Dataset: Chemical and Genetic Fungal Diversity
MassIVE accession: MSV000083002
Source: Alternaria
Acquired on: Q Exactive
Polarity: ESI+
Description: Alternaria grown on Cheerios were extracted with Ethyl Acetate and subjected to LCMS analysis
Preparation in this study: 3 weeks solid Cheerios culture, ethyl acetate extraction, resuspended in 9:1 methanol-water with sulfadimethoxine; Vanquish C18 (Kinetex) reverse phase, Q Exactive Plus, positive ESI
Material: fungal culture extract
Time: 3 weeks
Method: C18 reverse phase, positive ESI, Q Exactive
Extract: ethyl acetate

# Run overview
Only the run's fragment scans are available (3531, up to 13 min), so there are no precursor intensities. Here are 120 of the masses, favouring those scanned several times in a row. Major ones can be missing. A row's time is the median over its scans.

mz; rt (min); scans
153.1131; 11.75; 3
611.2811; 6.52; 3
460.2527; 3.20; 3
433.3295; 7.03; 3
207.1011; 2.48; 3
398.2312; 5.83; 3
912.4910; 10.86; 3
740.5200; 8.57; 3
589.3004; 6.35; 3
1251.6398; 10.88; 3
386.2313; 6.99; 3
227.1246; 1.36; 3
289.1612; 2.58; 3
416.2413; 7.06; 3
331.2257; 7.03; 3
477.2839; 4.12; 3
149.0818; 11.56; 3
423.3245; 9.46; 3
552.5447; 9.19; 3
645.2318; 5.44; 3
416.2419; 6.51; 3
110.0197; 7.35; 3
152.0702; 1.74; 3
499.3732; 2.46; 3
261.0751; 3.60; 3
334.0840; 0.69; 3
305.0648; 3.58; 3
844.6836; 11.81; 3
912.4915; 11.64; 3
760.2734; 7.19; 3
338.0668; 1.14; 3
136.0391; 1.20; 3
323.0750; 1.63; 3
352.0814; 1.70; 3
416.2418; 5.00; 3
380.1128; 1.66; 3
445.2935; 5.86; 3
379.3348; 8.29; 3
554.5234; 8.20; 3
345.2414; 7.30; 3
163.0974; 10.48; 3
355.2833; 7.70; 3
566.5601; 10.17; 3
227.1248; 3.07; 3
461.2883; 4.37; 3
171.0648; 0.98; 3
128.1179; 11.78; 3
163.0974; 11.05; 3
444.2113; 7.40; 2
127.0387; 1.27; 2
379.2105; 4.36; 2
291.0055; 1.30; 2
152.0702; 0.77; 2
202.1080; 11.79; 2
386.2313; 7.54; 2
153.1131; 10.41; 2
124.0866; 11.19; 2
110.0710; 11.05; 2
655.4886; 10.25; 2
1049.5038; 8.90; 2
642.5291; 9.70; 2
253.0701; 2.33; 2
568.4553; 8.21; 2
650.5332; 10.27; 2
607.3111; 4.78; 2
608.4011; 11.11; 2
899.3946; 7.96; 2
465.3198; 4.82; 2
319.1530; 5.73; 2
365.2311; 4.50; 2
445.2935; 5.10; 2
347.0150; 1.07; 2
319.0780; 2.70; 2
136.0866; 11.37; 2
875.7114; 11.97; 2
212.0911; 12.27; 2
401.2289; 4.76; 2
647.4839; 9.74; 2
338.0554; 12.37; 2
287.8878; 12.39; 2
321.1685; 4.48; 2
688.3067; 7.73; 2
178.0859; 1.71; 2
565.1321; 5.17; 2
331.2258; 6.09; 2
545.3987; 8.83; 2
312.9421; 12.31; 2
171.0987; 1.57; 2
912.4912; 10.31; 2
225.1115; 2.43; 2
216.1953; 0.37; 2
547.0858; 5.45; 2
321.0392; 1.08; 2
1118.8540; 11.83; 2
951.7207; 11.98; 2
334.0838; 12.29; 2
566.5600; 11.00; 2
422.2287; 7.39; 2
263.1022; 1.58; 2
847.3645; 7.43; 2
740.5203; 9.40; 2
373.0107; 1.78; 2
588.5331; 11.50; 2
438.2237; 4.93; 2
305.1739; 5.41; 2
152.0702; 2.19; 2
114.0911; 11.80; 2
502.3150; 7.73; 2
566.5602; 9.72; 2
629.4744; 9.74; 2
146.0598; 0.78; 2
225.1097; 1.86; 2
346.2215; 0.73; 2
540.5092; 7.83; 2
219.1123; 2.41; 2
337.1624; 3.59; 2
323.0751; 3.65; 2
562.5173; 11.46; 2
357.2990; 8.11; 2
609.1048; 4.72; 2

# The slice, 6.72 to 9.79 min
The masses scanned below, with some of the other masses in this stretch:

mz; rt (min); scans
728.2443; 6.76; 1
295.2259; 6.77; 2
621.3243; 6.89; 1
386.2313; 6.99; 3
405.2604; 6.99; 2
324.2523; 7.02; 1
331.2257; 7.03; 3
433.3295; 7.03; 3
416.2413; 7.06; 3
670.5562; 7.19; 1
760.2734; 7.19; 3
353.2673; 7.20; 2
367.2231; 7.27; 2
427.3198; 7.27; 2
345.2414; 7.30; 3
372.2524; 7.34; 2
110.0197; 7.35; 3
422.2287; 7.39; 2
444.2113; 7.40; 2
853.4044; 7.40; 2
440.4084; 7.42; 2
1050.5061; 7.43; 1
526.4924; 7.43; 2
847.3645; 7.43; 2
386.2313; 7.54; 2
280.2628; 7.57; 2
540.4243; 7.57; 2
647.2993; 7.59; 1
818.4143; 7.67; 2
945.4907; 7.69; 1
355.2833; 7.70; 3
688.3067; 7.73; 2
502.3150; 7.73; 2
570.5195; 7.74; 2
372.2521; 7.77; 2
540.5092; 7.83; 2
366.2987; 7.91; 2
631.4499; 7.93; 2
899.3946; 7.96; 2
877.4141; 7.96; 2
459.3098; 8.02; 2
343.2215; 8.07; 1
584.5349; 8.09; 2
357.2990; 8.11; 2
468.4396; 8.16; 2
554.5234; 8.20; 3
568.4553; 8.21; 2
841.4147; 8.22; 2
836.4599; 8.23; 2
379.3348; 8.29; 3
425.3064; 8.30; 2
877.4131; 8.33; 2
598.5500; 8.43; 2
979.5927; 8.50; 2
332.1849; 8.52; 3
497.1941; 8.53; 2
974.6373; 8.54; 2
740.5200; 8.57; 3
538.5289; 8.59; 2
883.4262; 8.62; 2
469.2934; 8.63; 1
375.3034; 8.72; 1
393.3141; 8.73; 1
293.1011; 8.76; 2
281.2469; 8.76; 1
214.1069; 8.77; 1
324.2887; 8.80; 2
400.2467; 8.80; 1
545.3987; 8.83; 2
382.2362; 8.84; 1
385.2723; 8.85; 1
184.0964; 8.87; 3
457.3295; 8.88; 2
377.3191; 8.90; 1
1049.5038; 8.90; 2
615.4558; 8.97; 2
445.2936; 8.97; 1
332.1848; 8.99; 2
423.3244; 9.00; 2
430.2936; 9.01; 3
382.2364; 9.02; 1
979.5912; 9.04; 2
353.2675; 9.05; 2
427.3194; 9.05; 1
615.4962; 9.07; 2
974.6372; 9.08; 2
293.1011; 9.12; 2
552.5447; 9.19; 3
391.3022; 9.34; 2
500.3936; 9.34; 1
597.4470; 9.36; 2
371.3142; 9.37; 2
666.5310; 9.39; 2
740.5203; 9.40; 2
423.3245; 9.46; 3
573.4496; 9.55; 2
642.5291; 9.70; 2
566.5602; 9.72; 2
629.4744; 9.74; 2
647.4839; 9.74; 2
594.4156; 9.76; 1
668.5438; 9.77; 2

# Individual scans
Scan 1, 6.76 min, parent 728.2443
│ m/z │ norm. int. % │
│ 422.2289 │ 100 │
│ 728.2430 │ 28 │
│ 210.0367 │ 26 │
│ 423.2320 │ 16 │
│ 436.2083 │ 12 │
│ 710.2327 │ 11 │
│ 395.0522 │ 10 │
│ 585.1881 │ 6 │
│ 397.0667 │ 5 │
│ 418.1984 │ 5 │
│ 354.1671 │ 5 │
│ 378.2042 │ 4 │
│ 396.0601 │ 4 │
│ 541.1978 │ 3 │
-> Mass differences fit H2O to 710.2327. Candidate ion formulas, none certain: C32H40F2N3O14+ 0.64. If right, neutral C32H39F2N3O14, [M+H]+. Under C32H40F2N3O14+: peaks explained: 710.2327 C32H38F2N3O13+, 354.1671 C13H25FN3O7+. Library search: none.

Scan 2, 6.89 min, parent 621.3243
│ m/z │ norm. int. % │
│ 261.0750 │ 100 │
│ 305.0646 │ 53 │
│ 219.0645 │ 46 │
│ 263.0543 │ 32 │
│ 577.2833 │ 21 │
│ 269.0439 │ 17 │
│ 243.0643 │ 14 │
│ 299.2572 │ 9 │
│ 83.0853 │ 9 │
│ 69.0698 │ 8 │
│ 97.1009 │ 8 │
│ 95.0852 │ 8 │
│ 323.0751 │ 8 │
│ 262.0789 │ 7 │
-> Ion C33H49O11+; neutral C33H48O11, RDBE 10; structure open.
Peaks: m/z 69.0698 C5H9+; m/z 83.0853 C6H11+; m/z 95.0852 C7H11+; m/z 97.1009 C7H13+; m/z 219.0645 C12H11O4+; m/z 243.0643 C14H11O4+; m/z 261.0750 C14H13O5+; m/z 263.0543 C13H11O6+; m/z 269.0439 C15H9O5+; m/z 299.2572 C18H35O3+; m/z 305.0646 C15H13O7+; m/z 323.0751 C15H15O8+

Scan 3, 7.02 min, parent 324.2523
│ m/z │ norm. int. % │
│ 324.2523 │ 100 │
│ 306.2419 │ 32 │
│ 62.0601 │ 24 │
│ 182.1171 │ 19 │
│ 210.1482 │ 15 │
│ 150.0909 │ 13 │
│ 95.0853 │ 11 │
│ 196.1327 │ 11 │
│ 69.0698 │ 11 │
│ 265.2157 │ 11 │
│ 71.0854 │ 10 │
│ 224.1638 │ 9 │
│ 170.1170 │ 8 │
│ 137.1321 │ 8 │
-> Ion C19H34NO3+, likely [M+H]+ of C19H33NO3; structure open.
Peaks: m/z 62.0601 C2H8NO+; m/z 69.0698 C5H9+; m/z 71.0854 C5H11+; m/z 95.0853 C7H11+; m/z 137.1321 C10H17+ (loss of C9H17NO3); m/z 150.0909 C9H12NO+ (loss of C10H22O2); m/z 170.1170 C9H16NO2+ (loss of C10H18O); m/z 182.1171 C10H16NO2+ (loss of C9H18O); m/z 196.1327 C11H18NO2+ (loss of C8H16O); m/z 210.1482 C12H20NO2+ (loss of C7H14O); m/z 224.1638 C13H22NO2+ (loss of C6H12O); m/z 265.2157 C17H29O2+ (loss of C2H5NO); m/z 306.2419 C19H32NO2+ (loss of H2O); m/z 324.2523 precursor

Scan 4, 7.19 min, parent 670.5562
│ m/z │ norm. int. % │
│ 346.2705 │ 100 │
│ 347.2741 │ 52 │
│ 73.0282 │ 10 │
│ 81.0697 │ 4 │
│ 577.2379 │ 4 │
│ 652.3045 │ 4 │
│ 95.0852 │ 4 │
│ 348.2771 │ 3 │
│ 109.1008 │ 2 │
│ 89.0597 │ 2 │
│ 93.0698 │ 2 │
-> Best ion formula, uncertain: C40H74N2NaO4+. What was isolated is the M+1 isotope of that ion.

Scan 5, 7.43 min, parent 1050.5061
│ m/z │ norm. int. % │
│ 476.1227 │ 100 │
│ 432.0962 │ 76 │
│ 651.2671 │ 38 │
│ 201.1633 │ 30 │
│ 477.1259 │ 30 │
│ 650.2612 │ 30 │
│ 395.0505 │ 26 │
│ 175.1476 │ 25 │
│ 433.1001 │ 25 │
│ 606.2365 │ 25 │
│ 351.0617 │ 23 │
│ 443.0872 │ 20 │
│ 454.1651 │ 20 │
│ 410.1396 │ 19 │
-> No confident formula. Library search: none.

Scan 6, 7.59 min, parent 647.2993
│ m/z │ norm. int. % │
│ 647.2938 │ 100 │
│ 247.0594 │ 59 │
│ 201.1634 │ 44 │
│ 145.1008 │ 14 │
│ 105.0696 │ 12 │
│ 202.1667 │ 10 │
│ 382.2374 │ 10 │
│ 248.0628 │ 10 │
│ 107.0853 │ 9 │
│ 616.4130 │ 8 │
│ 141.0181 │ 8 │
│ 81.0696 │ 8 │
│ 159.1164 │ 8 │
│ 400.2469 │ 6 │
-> By mass alone: 159.1164 C12H15+, 145.1008 C11H13+, 141.0181 C6H5O4+, 107.0853 C8H11+, 105.0696 C8H9+, 81.0696 C6H9+. No confident formula. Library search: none.

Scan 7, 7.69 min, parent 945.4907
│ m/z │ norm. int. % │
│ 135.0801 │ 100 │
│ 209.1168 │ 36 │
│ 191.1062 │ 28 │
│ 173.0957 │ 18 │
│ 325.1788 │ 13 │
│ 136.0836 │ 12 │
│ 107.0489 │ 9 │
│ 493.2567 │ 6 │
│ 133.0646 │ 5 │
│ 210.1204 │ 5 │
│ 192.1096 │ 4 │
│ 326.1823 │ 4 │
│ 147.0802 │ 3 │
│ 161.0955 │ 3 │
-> Best ion formula, uncertain: C57H70NO11+. What was isolated is the M+1 isotope of that ion.

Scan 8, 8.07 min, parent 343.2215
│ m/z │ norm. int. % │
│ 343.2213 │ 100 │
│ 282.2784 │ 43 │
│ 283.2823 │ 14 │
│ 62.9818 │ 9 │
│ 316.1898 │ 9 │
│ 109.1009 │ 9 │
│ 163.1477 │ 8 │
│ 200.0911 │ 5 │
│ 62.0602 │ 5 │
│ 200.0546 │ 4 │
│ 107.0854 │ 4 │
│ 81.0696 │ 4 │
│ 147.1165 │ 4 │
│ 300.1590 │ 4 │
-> By mass alone: 163.1477 C12H19+, 147.1165 C11H15+, 109.1009 C8H13+, 107.0854 C8H11+, 81.0696 C6H9+, 62.0602 C2H8NO+. No confident formula. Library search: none.

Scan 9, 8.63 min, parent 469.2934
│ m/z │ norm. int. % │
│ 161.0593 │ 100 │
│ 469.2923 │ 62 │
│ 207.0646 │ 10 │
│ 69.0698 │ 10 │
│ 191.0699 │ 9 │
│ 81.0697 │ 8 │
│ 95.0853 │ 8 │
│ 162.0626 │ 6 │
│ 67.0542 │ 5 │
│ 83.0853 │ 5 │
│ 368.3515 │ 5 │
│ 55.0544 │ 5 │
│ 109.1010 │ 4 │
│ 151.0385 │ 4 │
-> Best ion formula, uncertain: C29H41O5+.
Peaks: m/z 55.0544 C4H7+; m/z 67.0542 C5H7+; m/z 69.0698 C5H9+; m/z 81.0697 C6H9+; m/z 83.0853 C6H11+; m/z 95.0853 C7H11+; m/z 109.1010 C8H13+; m/z 161.0593 C10H9O2+; m/z 191.0699 C11H11O3+; m/z 207.0646 C11H11O4+; m/z 469.2923 precursor

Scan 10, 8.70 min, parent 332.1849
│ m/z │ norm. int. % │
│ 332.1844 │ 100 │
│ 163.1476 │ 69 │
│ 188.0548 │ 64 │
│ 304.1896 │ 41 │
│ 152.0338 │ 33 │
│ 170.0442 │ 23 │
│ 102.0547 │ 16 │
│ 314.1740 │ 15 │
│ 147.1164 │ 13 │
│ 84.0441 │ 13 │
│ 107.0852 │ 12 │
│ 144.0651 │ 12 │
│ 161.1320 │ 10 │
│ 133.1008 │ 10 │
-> Ion formula C19H26NO4+; adduct and structure open.
Peaks: m/z 84.0441 C4H6NO+; m/z 102.0547 C4H8NO2+; m/z 107.0852 C8H11+; m/z 133.1008 C10H13+ (loss of C9H13NO4); m/z 144.0651 C6H10NO3+ (loss of C13H16O); m/z 147.1164 C11H15+ (loss of C8H11NO4); m/z 152.0338 C7H6NO3+ (loss of C12H20O); m/z 161.1320 C12H17+ (loss of C7H9NO4); m/z 163.1476 C12H19+ (loss of C7H7NO4); m/z 170.0442 C7H8NO4+ (loss of C12H18); m/z 304.1896 C18H26NO3+ (loss of CO); m/z 314.1740 C19H24NO3+ (loss of H2O); m/z 332.1844 precursor

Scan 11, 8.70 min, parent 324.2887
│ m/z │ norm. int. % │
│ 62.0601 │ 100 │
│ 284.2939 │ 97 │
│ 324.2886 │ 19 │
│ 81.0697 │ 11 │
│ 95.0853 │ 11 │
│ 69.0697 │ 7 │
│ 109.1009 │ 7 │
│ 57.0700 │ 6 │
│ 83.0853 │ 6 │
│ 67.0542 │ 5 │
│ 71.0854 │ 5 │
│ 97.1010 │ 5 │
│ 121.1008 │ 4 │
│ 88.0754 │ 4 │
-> Lipid: NAE 18:2 (C20H37NO2, [M+H]+). The chain is known only by its carbons and double bonds.
Peaks: m/z 57.0700 C4H9+; m/z 62.0601 C2H8NO+; m/z 67.0542 C5H7+; m/z 69.0697 C5H9+; m/z 71.0854 C5H11+; m/z 81.0697 C6H9+; m/z 83.0853 C6H11+; m/z 95.0853 C7H11+; m/z 97.1010 C7H13+; m/z 109.1009 C8H13+; m/z 121.1008 C9H13+; m/z 324.2886 precursor

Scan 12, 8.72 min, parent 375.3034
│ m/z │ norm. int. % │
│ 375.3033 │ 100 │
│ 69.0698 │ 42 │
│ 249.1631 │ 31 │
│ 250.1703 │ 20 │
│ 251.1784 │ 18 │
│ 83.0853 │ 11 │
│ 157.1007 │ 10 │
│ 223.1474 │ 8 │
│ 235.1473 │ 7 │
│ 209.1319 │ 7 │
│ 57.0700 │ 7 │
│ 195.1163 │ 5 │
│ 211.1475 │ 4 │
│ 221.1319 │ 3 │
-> Ion formula C28H39+; adduct and structure open.
Peaks: m/z 57.0700 C4H9+; m/z 69.0698 C5H9+; m/z 83.0853 C6H11+; m/z 157.1007 C12H13+; m/z 195.1163 C15H15+ (loss of C13H24); m/z 209.1319 C16H17+ (loss of C12H22); m/z 211.1475 C16H19+ (loss of C12H20); m/z 221.1319 C17H17+ (loss of C11H22); m/z 223.1474 C17H19+ (loss of C11H20); m/z 235.1473 C18H19+ (loss of C10H20); m/z 249.1631 C19H21+ (loss of C9H18); m/z 250.1703 C19H22+•; m/z 251.1784 C19H23+ (loss of C9H16); m/z 375.3033 precursor

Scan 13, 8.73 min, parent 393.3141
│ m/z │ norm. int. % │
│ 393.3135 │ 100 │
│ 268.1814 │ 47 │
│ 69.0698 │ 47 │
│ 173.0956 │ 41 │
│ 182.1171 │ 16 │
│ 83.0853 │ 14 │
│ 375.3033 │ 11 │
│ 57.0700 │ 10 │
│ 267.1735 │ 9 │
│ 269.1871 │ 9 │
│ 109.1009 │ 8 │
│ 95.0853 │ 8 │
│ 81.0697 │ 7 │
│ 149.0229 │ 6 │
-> Ion formula C28H41O+; adduct and structure open.
Peaks: m/z 57.0700 C4H9+; m/z 69.0698 C5H9+; m/z 81.0697 C6H9+; m/z 83.0853 C6H11+; m/z 95.0853 C7H11+; m/z 109.1009 C8H13+; m/z 173.0956 C12H13O+; m/z 267.1735 C19H23O+ (loss of C9H18); m/z 268.1814 C19H24O+•; m/z 375.3033 C28H39+ (loss of H2O); m/z 393.3135 precursor

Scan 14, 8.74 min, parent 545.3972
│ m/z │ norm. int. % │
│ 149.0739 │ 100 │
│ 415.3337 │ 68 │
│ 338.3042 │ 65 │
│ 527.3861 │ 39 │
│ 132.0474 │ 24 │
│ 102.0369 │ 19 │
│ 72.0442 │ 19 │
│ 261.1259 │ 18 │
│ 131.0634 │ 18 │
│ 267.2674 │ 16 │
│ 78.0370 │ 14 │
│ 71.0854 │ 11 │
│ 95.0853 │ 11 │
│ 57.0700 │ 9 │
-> Ion C29H57N2O5S+, likely [M+H]+ of C29H56N2O5S; structure open.
Peaks: m/z 57.0700 C4H9+; m/z 71.0854 C5H11+; m/z 72.0442 C3H6NO+; m/z 78.0370 C2H8NS+; m/z 95.0853 C7H11+; m/z 102.0369 C4H8NS+; m/z 131.0634 C5H11N2S+; m/z 132.0474 C5H10NOS+; m/z 149.0739 C5H13N2OS+; m/z 267.2674 C18H35O+; m/z 338.3042 C21H40NO2+; m/z 415.3337 C23H47N2O2S+ (loss of C6H10O3); m/z 527.3861 C29H55N2O4S+ (loss of H2O)
Structure candidates for C29H56N2O5S [M+H]+, most likely first: CCCCCCCCCCCCCCCCCC(=O)SCCNC(=O)CCNC(=O)C(O)C(C)(C)CO (in silico): 0.21; not listed: 0.79

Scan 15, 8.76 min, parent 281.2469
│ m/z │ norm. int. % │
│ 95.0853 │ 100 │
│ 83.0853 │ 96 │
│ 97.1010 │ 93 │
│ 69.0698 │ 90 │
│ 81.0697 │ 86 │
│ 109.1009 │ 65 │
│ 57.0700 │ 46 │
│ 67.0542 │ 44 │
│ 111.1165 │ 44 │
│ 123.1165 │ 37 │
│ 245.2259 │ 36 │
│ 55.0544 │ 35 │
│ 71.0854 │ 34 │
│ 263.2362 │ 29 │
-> Ion formula C18H33O2+; adduct and structure open. Class: Fatty Acyls.
Peaks: m/z 55.0544 C4H7+; m/z 57.0700 C4H9+; m/z 67.0542 C5H7+; m/z 69.0698 C5H9+; m/z 71.0854 C5H11+; m/z 81.0697 C6H9+; m/z 83.0853 C6H11+ (loss of C12H22O2); m/z 95.0853 C7H11+ (loss of C11H22O2); m/z 97.1010 C7H13+ (loss of C11H20O2); m/z 109.1009 C8H13+ (loss of C10H20O2); m/z 111.1165 C8H15+ (loss of C10H18O2); m/z 123.1165 C9H15+ (loss of C9H18O2); m/z 245.2259 C18H29+ (loss of 2 H2O); m/z 263.2362 C18H31O+ (loss of H2O)

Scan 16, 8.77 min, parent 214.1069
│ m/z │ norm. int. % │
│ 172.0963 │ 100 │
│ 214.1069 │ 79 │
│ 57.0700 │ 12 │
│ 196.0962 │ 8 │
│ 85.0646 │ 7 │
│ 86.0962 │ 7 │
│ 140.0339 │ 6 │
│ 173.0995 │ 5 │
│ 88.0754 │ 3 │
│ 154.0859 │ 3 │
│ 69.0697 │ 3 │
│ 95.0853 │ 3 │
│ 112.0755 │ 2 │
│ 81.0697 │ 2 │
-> Ion formula C10H16NO4+; adduct and structure open.
Peaks: m/z 57.0700 C4H9+ (loss of C6H7NO4); m/z 85.0646 C5H9O+ (loss of C5H7NO3); m/z 86.0962 C5H12N+ (loss of C5H4O4); m/z 140.0339 C6H6NO3+ (loss of C4H10O); m/z 172.0963 C8H14NO3+ (loss of C2H2O); m/z 196.0962 C10H14NO3+ (loss of H2O); m/z 214.1069 precursor

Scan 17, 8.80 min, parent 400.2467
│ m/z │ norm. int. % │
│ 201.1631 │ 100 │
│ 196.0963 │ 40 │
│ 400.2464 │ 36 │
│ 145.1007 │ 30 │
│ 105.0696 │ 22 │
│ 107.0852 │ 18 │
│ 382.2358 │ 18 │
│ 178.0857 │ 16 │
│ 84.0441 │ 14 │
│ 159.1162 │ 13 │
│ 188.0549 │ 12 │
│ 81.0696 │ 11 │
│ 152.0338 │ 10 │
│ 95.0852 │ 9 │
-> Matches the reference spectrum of Altersetin. Formula C24H33NO4, ion [M+H]+, structure C(O)(=C1C(=O)C(C(C)O)N=C1O)C1(C)C(C=CC=CC)C=CC2CC(C)CCC21. The isomer CC=CC=CC1C=CC2CC(C)CCC2C1(C)C(=O)c1c(O)[nH]c(C(C)O)c1O fits about as well. (Pyrrolines).
Peaks: m/z 81.0696 C6H9+; m/z 84.0441 C4H6NO+; m/z 95.0852 C7H11+; m/z 105.0696 C8H9+; m/z 107.0852 C8H11+; m/z 145.1007 C11H13+; m/z 152.0338 C7H6NO3+; m/z 159.1162 C12H15+; m/z 178.0857 C10H12NO2+; m/z 196.0963 C10H14NO3+; m/z 201.1631 C15H21+ (loss of C9H13NO4); m/z 382.2358 C24H32NO3+ (loss of H2O); m/z 400.2464 precursor

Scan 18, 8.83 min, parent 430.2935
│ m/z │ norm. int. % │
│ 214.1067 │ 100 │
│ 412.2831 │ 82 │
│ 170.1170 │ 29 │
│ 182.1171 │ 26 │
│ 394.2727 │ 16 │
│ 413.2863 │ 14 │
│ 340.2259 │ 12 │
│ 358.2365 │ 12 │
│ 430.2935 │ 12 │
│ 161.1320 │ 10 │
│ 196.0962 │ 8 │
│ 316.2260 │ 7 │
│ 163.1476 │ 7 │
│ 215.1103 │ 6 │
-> C26H39NO4, [M+H]+, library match (level 2). SMILES CCC(C)c1c(O)c(C(=O)C2C3C(C)CC(C)CC3C=CC2C2(C)OC2C)c(O)n1C No standard was run, so an isomer is possible.
Peaks: m/z 161.1320 C12H17+; m/z 163.1476 C12H19+; m/z 170.1170 C9H16NO2+ from *c1c(O)c(C(C)CC)n(C)c1O; m/z 182.1171 C10H16NO2+; m/z 196.0962 C10H14NO3+ from *C(=O)c1c(O)c(C(C)CC)n(C)c1O; m/z 214.1067 C10H16NO4+; m/z 316.2260 C20H30NO2+ (loss of C6H10O2); m/z 340.2259 C22H30NO2+ (loss of C4H10O2); m/z 358.2365 C22H32NO3+ from *C1C=CC2CC(C)CC(C)C2C1C(=O)c1c(O)c(C(C)CC)n(C)c1O; m/z 394.2727 C26H36NO2+ (loss of 2 H2O); m/z 412.2831 C26H38NO3+ (loss of H2O); m/z 430.2935 precursor

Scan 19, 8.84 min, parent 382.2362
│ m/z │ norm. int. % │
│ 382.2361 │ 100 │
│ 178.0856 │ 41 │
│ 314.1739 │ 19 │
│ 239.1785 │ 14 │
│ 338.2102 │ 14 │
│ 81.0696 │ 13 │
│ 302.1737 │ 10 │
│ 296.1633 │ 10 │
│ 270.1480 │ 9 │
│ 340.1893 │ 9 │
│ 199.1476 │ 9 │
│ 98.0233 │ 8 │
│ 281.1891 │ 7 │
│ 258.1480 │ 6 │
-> Ion formula C24H32NO3+; adduct and structure open.
Peaks: m/z 81.0696 C6H9+; m/z 98.0233 C4H4NO2+; m/z 178.0856 C10H12NO2+; m/z 199.1476 C15H19+ (loss of C9H13NO3); m/z 239.1785 C18H23+ (loss of C6H9NO3); m/z 258.1480 C16H20NO2+ (loss of C8H12O); m/z 270.1480 C17H20NO2+ (loss of C7H12O); m/z 281.1891 C20H25O+ (loss of C4H7NO2); m/z 296.1633 C19H22NO2+ (loss of C5H10O); m/z 302.1737 C18H24NO3+ (loss of C6H8); m/z 314.1739 C19H24NO3+ (loss of C5H8); m/z 338.2102 C22H28NO2+ (loss of C2H4O); m/z 340.1893 C21H26NO3+ (loss of C3H6); m/z 382.2361 precursor

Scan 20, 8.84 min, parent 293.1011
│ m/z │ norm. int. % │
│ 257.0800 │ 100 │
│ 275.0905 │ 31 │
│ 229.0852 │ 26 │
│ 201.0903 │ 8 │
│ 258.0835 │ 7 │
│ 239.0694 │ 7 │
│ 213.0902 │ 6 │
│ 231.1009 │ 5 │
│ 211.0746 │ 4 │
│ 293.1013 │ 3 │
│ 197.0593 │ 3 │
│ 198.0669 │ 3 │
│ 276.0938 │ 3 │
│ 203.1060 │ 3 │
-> Level 2: Altenuene | C15H16O6 | [M+H]+ | COc1cc(O)c2c(c1)C1=CC(O)C(O)CC1(C)OC2=O Regioisomers cannot be ruled out by MS2.
Peaks: m/z 197.0593 C13H9O2+; m/z 201.0903 C13H13O2+ (loss of C2H4O4); m/z 203.1060 C13H15O2+ (loss of C2H2O4); m/z 211.0746 C14H11O2+; m/z 213.0902 C14H13O2+ (loss of CH4O4); m/z 229.0852 C14H13O3+ (loss of CH2O2 + H2O); m/z 231.1009 C14H15O3+ (loss of CH2O3); m/z 239.0694 C15H11O3+ (loss of 3 H2O); m/z 257.0800 C15H13O4+ (loss of 2 H2O); m/z 275.0905 C15H15O5+ (loss of H2O); m/z 293.1013 precursor

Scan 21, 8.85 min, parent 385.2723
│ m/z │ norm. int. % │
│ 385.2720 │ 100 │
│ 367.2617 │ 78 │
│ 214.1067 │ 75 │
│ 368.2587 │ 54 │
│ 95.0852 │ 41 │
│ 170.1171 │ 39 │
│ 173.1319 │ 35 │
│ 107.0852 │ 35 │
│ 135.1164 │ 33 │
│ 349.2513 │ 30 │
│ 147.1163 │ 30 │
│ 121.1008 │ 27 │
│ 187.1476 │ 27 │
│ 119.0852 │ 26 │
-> Ion formula C25H37O3+; adduct and structure open.
Peaks: m/z 95.0852 C7H11+; m/z 107.0852 C8H11+; m/z 119.0852 C9H11+; m/z 121.1008 C9H13+; m/z 135.1164 C10H15+; m/z 147.1163 C11H15+; m/z 173.1319 C13H17+; m/z 187.1476 C14H19+ (loss of C11H18O3); m/z 349.2513 C25H33O+ (loss of 2 H2O); m/z 367.2617 C25H35O2+ (loss of H2O); m/z 385.2720 precursor

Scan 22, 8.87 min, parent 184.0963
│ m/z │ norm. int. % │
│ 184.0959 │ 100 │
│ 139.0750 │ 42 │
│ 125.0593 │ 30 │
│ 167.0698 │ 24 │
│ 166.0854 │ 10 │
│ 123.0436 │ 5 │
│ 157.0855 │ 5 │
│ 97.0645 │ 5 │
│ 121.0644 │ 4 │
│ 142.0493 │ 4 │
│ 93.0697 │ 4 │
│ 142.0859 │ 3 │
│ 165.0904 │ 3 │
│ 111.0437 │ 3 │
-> Ion C9H14NO3+, likely [M+H]+ of C9H13NO3; structure open.
Peaks: m/z 93.0697 C7H9+ (loss of C2H5NO3); m/z 97.0645 C6H9O+ (loss of C3H5NO2); m/z 111.0437 C6H7O2+ (loss of C3H7NO); m/z 121.0644 C8H9O+ (loss of CH5NO2); m/z 123.0436 C7H7O2+ (loss of C2H7NO); m/z 125.0593 C7H9O2+ (loss of C2H5NO); m/z 139.0750 C8H11O2+ (loss of CH3NO); m/z 142.0493 C6H8NO3+ (loss of C3H6); m/z 142.0859 C7H12NO2+ (loss of C2H2O); m/z 157.0855 C8H13O3+ (loss of HCN); m/z 166.0854 C9H12NO2+ (loss of H2O); m/z 167.0698 C9H11O3+ (loss of NH3); m/z 184.0959 precursor
Structure candidates for C9H13NO3 [M+H]+, most likely first: 3-Aipta, CC(=O)C1=C(O)C(C(C)C)NC1=O: 0.15; not listed: 0.85

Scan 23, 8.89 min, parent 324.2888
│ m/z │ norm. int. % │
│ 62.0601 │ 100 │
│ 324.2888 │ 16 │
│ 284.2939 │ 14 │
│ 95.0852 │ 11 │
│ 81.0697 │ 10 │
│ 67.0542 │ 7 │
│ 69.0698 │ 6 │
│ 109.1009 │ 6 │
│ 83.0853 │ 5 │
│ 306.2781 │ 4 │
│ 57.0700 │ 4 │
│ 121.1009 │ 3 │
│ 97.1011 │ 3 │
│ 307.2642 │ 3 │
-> [M+H]+ of NAE 18:2, C20H37NO2.
Peaks: m/z 62.0601 C2H8NO+; m/z 67.0542 C5H7+; m/z 69.0698 C5H9+; m/z 81.0697 C6H9+; m/z 83.0853 C6H11+; m/z 95.0852 C7H11+; m/z 109.1009 C8H13+; m/z 306.2781 C20H36NO+ (loss of H2O); m/z 324.2888 precursor

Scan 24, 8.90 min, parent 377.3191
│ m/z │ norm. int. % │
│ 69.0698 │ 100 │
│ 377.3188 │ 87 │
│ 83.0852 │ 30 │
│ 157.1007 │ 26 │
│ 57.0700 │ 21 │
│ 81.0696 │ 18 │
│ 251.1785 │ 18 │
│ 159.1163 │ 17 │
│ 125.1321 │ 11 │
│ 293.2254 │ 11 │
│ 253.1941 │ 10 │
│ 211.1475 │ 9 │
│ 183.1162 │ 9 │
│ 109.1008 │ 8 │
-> Ion formula C28H41+; adduct and structure open. Class: Steroids and steroid derivatives.
Peaks: m/z 57.0700 C4H9+; m/z 69.0698 C5H9+; m/z 81.0696 C6H9+; m/z 83.0852 C6H11+; m/z 109.1008 C8H13+; m/z 125.1321 C9H17+; m/z 157.1007 C12H13+; m/z 159.1163 C12H15+; m/z 183.1162 C14H15+ (loss of C14H26); m/z 211.1475 C16H19+ (loss of C12H22); m/z 251.1785 C19H23+ (loss of C9H18); m/z 253.1941 C19H25+ (loss of C9H16); m/z 293.2254 C22H29+ (loss of C6H12); m/z 377.3188 precursor

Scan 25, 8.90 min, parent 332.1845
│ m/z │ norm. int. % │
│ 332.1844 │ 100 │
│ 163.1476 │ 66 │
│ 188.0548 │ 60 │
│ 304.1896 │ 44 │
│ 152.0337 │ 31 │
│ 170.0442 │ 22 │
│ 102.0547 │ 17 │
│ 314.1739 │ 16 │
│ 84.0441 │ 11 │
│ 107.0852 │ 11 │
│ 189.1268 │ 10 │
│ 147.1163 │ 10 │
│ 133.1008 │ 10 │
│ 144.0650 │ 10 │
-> Ion formula C19H26NO4+; adduct and structure open.
Peaks: m/z 84.0441 C4H6NO+; m/z 102.0547 C4H8NO2+; m/z 107.0852 C8H11+; m/z 133.1008 C10H13+ (loss of C9H13NO4); m/z 144.0650 C6H10NO3+ (loss of C13H16O); m/z 147.1163 C11H15+ (loss of C8H11NO4); m/z 152.0337 C7H6NO3+ (loss of C12H20O); m/z 163.1476 C12H19+ (loss of C7H7NO4); m/z 170.0442 C7H8NO4+ (loss of C12H18); m/z 189.1268 C13H17O+ (loss of C6H9NO3); m/z 304.1896 C18H26NO3+ (loss of CO); m/z 314.1739 C19H24NO3+ (loss of H2O); m/z 332.1844 precursor

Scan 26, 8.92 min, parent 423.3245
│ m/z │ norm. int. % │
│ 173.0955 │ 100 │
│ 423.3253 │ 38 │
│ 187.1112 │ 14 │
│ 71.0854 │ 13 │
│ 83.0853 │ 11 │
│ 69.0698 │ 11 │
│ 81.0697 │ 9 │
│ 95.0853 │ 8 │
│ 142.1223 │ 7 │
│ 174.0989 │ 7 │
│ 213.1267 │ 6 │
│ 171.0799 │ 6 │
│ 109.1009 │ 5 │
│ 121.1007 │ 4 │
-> Ion formula C29H43O2+; adduct and structure open.
Peaks: m/z 69.0698 C5H9+; m/z 71.0854 C5H11+; m/z 81.0697 C6H9+; m/z 83.0853 C6H11+; m/z 95.0853 C7H11+; m/z 109.1009 C8H13+; m/z 121.1007 C9H13+; m/z 171.0799 C12H11O+; m/z 173.0955 C12H13O+; m/z 187.1112 C13H15O+; m/z 213.1267 C15H17O+; m/z 423.3253 precursor

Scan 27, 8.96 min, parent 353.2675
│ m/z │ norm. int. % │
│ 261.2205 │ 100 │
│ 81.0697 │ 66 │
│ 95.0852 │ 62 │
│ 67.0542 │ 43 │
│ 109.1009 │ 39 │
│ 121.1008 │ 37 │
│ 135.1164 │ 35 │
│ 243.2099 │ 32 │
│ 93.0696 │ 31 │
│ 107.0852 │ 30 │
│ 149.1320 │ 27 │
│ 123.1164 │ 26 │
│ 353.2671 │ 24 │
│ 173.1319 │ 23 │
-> Ion formula C21H37O4+; adduct and structure open. Class: Fatty Acyls.
Peaks: m/z 67.0542 C5H7+; m/z 81.0697 C6H9+; m/z 93.0696 C7H9+; m/z 95.0852 C7H11+; m/z 107.0852 C8H11+; m/z 109.1009 C8H13+; m/z 121.1008 C9H13+; m/z 123.1164 C9H15+; m/z 135.1164 C10H15+; m/z 149.1320 C11H17+; m/z 173.1319 C13H17+; m/z 243.2099 C18H27+; m/z 261.2205 C18H29O+ (loss of C3H8O3); m/z 353.2671 precursor

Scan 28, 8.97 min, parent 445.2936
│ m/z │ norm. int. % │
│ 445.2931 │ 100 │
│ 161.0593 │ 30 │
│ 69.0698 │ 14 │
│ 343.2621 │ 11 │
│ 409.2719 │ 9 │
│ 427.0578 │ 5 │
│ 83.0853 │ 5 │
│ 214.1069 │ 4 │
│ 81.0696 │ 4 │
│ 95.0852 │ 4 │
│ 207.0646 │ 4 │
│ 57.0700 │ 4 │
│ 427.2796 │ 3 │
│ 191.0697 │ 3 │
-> Ion formula C27H41O5+; adduct and structure open.
Peaks: m/z 57.0700 C4H9+; m/z 69.0698 C5H9+; m/z 81.0696 C6H9+; m/z 83.0853 C6H11+; m/z 95.0852 C7H11+; m/z 161.0593 C10H9O2+; m/z 191.0697 C11H11O3+; m/z 207.0646 C11H11O4+; m/z 343.2621 C23H35O2+ (loss of C4H6O3); m/z 409.2719 C27H37O3+ (loss of 2 H2O); m/z 445.2931 precursor

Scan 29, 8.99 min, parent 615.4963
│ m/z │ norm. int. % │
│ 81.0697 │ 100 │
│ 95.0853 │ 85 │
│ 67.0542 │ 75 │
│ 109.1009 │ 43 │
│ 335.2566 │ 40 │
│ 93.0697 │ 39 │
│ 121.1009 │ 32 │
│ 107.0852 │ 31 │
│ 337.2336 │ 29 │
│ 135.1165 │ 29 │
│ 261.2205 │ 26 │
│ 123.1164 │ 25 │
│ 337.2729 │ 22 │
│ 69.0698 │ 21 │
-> Ion formula C39H67O5+; adduct and structure open. Class: Glycerolipids.
Peaks: m/z 67.0542 C5H7+; m/z 69.0698 C5H9+; m/z 81.0697 C6H9+; m/z 93.0697 C7H9+; m/z 95.0853 C7H11+; m/z 107.0852 C8H11+; m/z 109.1009 C8H13+; m/z 121.1009 C9H13+; m/z 123.1164 C9H15+; m/z 135.1165 C10H15+; m/z 261.2205 C18H29O+; m/z 335.2566 C21H35O3+; m/z 337.2729 C21H37O3+

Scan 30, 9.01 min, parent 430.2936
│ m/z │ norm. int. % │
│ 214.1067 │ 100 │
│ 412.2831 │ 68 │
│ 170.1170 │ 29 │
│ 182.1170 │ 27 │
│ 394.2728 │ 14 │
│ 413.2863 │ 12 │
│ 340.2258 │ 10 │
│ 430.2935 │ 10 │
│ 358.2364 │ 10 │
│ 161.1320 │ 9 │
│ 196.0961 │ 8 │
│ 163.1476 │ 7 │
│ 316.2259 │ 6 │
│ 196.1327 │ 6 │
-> Level 2: C26H39NO4 | [M+H]+ | CCC(C)c1c(O)c(C(=O)C2C3C(C)CC(C)CC3C=CC2C2(C)OC2C)c(O)n1C.
Peaks: m/z 161.1320 C12H17+; m/z 163.1476 C12H19+; m/z 170.1170 C9H16NO2+ from *c1c(O)c(C(C)CC)n(C)c1O; m/z 182.1170 C10H16NO2+; m/z 196.0961 C10H14NO3+ from *C(=O)c1c(O)c(C(C)CC)n(C)c1O; m/z 196.1327 C11H18NO2+; m/z 214.1067 C10H16NO4+; m/z 316.2259 C20H30NO2+ (loss of C6H10O2); m/z 340.2258 C22H30NO2+ (loss of C4H10O2); m/z 358.2364 C22H32NO3+ from *C1C=CC2CC(C)CC(C)C2C1C(=O)c1c(O)c(C(C)CC)n(C)c1O; m/z 394.2728 C26H36NO2+ (loss of 2 H2O); m/z 412.2831 C26H38NO3+ (loss of H2O); m/z 430.2935 precursor

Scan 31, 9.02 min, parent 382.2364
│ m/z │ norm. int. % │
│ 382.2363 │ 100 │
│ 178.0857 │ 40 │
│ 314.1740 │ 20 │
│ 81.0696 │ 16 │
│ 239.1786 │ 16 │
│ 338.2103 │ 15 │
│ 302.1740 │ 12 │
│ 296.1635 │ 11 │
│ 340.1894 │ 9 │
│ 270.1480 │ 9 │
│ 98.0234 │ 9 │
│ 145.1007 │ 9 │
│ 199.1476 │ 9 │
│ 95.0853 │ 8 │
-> Ion formula C24H32NO3+; adduct and structure open.
Peaks: m/z 81.0696 C6H9+; m/z 95.0853 C7H11+; m/z 98.0234 C4H4NO2+; m/z 145.1007 C11H13+; m/z 178.0857 C10H12NO2+; m/z 199.1476 C15H19+ (loss of C9H13NO3); m/z 239.1786 C18H23+ (loss of C6H9NO3); m/z 270.1480 C17H20NO2+ (loss of C7H12O); m/z 296.1635 C19H22NO2+ (loss of C5H10O); m/z 302.1740 C18H24NO3+ (loss of C6H8); m/z 314.1740 C19H24NO3+ (loss of C5H8); m/z 338.2103 C22H28NO2+ (loss of C2H4O); m/z 340.1894 C21H26NO3+ (loss of C3H6); m/z 382.2363 precursor

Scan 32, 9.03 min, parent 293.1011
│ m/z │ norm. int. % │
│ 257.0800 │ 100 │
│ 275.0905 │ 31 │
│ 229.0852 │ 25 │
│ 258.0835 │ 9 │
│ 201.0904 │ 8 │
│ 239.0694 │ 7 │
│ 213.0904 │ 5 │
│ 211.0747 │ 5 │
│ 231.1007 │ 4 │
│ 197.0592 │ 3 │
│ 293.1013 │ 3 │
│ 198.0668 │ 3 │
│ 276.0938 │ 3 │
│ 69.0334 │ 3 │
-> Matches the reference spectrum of Altenuene. Formula C15H16O6, ion [M+H]+, structure COc1cc(O)c2c(c1)C1=CC(O)C(O)CC1(C)OC2=O. Class: Organoheterocyclic compounds > Benzopyrans.
Peaks: m/z 69.0334 C4H5O+; m/z 197.0592 C13H9O2+; m/z 201.0904 C13H13O2+ (loss of C2H4O4); m/z 211.0747 C14H11O2+; m/z 213.0904 C14H13O2+ (loss of CH4O4); m/z 229.0852 C14H13O3+ (loss of CH2O2 + H2O); m/z 231.1007 C14H15O3+ (loss of CH2O3); m/z 239.0694 C15H11O3+ (loss of 3 H2O); m/z 257.0800 C15H13O4+ (loss of 2 H2O); m/z 275.0905 C15H15O5+ (loss of H2O); m/z 293.1013 precursor

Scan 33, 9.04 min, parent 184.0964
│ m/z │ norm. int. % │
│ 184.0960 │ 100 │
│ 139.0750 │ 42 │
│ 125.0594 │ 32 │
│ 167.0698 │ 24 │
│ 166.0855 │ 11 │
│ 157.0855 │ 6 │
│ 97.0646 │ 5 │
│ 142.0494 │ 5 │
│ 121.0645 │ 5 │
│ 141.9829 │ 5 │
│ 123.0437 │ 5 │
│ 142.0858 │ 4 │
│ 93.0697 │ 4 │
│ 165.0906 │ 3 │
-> Ion C9H14NO3+, likely [M+H]+ of C9H13NO3; structure open.
Peaks: m/z 93.0697 C7H9+ (loss of C2H5NO3); m/z 97.0646 C6H9O+ (loss of C3H5NO2); m/z 121.0645 C8H9O+ (loss of CH5NO2); m/z 123.0437 C7H7O2+ (loss of C2H7NO); m/z 125.0594 C7H9O2+ (loss of C2H5NO); m/z 139.0750 C8H11O2+ (loss of CH3NO); m/z 142.0494 C6H8NO3+ (loss of C3H6); m/z 142.0858 C7H12NO2+ (loss of C2H2O); m/z 157.0855 C8H13O3+ (loss of HCN); m/z 166.0855 C9H12NO2+ (loss of H2O); m/z 167.0698 C9H11O3+ (loss of NH3); m/z 184.0960 precursor
Structure candidates for C9H13NO3 [M+H]+, most likely first: 3-Aipta, CC(=O)C1=C(O)C(C(C)C)NC1=O: 0.15; not listed: 0.85

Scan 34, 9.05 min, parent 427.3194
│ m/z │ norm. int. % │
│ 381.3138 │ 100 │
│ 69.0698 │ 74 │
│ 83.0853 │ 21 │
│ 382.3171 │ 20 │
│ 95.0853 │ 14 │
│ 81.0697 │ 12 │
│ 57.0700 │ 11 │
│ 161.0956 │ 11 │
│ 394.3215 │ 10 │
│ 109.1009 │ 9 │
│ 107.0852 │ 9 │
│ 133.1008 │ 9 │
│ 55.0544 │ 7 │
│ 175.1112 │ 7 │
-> Ion C28H43O3+, likely [M+H]+ of C28H42O3; structure open. Class: Steroids and steroid derivatives.
Peaks: m/z 55.0544 C4H7+; m/z 57.0700 C4H9+; m/z 69.0698 C5H9+; m/z 81.0697 C6H9+; m/z 83.0853 C6H11+; m/z 95.0853 C7H11+; m/z 107.0852 C8H11+; m/z 109.1009 C8H13+; m/z 133.1008 C10H13+; m/z 161.0956 C11H13O+; m/z 175.1112 C12H15O+; m/z 381.3138 C27H41O+ (loss of CH2O2)

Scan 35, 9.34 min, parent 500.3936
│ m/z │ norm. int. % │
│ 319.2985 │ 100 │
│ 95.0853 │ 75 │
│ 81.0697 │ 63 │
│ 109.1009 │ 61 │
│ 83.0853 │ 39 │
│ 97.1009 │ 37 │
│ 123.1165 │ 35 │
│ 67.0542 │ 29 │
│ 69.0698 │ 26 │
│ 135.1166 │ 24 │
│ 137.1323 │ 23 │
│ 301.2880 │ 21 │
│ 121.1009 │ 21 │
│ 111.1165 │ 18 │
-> Ion C28H54NO6+, likely [M+NH4]+ of C28H50O6; structure open.
Peaks: m/z 67.0542 C5H7+; m/z 69.0698 C5H9+; m/z 81.0697 C6H9+; m/z 83.0853 C6H11+; m/z 95.0853 C7H11+; m/z 97.1009 C7H13+; m/z 109.1009 C8H13+; m/z 111.1165 C8H15+; m/z 121.1009 C9H13+; m/z 123.1165 C9H15+; m/z 135.1166 C10H15+; m/z 137.1323 C10H17+; m/z 319.2985 C22H39O+ (loss of C6H15NO5)

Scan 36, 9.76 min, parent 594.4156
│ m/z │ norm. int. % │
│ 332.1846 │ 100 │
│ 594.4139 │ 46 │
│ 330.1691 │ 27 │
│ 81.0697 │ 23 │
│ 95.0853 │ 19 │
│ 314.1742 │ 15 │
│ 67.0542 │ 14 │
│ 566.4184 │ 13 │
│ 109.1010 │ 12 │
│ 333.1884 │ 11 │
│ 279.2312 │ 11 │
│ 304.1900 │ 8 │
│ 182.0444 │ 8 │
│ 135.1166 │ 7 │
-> By mass alone: 135.1166 C10H15+, 109.1010 C8H13+, 95.0853 C7H11+, 81.0697 C6H9+, 67.0542 C5H7+. Candidate ion formulas, none certain: C37H56NO5+ 0.49. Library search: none.

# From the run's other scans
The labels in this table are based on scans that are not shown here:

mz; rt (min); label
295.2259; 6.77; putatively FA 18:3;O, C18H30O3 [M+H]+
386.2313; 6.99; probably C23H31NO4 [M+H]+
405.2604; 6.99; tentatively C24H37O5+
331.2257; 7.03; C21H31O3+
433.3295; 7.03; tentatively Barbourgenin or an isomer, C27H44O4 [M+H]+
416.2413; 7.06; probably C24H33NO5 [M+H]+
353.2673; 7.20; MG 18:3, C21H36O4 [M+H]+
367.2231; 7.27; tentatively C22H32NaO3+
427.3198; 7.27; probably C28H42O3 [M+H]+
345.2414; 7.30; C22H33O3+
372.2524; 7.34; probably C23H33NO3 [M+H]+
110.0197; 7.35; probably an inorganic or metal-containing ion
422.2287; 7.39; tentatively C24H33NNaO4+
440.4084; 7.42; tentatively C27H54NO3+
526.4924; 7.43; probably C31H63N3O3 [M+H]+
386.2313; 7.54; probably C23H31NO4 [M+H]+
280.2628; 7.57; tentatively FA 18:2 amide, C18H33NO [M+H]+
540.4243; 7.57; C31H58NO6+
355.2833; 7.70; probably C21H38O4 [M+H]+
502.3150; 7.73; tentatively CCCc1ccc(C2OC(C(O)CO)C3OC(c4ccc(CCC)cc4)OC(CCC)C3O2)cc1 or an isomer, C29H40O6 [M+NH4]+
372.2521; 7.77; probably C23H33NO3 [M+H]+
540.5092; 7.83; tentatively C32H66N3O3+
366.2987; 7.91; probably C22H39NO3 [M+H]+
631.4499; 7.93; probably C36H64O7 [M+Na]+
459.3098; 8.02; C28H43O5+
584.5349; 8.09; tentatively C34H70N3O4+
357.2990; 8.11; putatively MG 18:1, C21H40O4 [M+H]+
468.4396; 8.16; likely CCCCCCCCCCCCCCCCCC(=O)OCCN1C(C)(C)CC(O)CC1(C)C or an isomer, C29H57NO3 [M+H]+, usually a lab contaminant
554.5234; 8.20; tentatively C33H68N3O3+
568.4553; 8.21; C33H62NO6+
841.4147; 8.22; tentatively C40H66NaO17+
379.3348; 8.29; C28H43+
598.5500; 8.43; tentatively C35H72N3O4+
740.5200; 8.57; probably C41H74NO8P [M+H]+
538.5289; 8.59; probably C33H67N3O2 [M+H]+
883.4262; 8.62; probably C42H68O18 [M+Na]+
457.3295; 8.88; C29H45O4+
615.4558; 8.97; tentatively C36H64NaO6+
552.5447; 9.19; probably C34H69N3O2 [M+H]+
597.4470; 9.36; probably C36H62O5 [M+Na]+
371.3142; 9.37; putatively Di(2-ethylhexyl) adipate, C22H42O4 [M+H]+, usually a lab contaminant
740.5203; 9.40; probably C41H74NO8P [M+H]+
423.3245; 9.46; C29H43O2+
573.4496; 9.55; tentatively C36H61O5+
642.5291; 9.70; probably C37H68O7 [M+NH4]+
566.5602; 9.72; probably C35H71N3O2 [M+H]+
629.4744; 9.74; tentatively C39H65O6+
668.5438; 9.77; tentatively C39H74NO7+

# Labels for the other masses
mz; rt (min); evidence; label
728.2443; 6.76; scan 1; unknown
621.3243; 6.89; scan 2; C33H49O11+
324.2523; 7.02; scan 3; probably C19H33NO3 [M+H]+
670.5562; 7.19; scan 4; perhaps an isotope peak of C40H74N2NaO4+
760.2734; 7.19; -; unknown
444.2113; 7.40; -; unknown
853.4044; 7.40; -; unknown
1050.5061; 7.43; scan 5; unknown
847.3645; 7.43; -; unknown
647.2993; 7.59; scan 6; unknown
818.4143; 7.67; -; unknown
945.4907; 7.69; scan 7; perhaps an isotope peak of C57H70NO11+
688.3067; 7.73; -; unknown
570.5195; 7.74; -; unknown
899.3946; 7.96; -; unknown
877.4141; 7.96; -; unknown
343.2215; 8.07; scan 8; unknown
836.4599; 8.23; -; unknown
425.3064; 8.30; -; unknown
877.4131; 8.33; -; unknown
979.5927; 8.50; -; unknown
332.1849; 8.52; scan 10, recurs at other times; C19H26NO4+ (perhaps background, or a peak's tail)
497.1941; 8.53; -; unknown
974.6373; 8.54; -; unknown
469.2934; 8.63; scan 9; tentatively C29H41O5+
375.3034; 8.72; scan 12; C28H39+
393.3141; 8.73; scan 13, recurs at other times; C28H41O+ (perhaps background, or a peak's tail)
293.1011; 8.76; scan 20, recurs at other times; putatively Altenuene, C15H16O6 [M+H]+ (perhaps background, or a peak's tail)
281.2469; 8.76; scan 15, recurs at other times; C18H33O2+ (perhaps background, or a peak's tail)
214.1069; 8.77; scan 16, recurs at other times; C10H16NO4+ (perhaps background, or a peak's tail)
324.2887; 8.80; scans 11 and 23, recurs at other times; NAE 18:2, C20H37NO2 [M+H]+ (perhaps background, or a peak's tail)
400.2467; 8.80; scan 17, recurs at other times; putatively Altersetin or an isomer, C24H33NO4 [M+H]+ (perhaps background, or a peak's tail)
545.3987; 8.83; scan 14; probably C29H56N2O5S [M+H]+
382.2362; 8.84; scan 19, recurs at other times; C24H32NO3+ (perhaps background, or a peak's tail)
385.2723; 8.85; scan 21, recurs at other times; C25H37O3+ (perhaps background, or a peak's tail)
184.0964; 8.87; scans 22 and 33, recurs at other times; probably C9H13NO3 [M+H]+ (perhaps background, or a peak's tail)
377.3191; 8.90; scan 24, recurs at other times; C28H41+ (perhaps background, or a peak's tail)
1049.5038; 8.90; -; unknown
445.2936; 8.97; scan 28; C27H41O5+
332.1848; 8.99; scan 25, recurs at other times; C19H26NO4+ (perhaps background, or a peak's tail)
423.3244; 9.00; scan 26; C29H43O2+
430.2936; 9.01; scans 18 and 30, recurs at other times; putatively CCC(C)c1c(O)c(C(=O)C2C3C(C)CC(C)CC3C=CC2C2(C)OC2C)c(O)n1C, C26H39NO4 [M+H]+ (perhaps background, or a peak's tail)
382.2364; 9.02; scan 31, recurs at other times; C24H32NO3+ (perhaps background, or a peak's tail)
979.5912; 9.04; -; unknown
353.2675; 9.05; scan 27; C21H37O4+
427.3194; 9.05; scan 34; probably C28H42O3 [M+H]+
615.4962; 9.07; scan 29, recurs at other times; C39H67O5+ (perhaps background, or a peak's tail)
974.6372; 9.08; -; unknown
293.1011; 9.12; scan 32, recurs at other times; putatively Altenuene, C15H16O6 [M+H]+ (perhaps background, or a peak's tail)
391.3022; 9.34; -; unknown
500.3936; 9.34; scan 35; probably C28H50O6 [M+NH4]+
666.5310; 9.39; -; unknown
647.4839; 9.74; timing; probably [M+Na]+ of the molecule that gives 642.5291 (C37H68O7)
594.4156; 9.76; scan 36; unknown

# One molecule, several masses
- At 9.70 min, 2 masses probably come from one molecule, C37H68O7: 642.5291 [M+NH4]+ and 647.4839 [M+Na]+.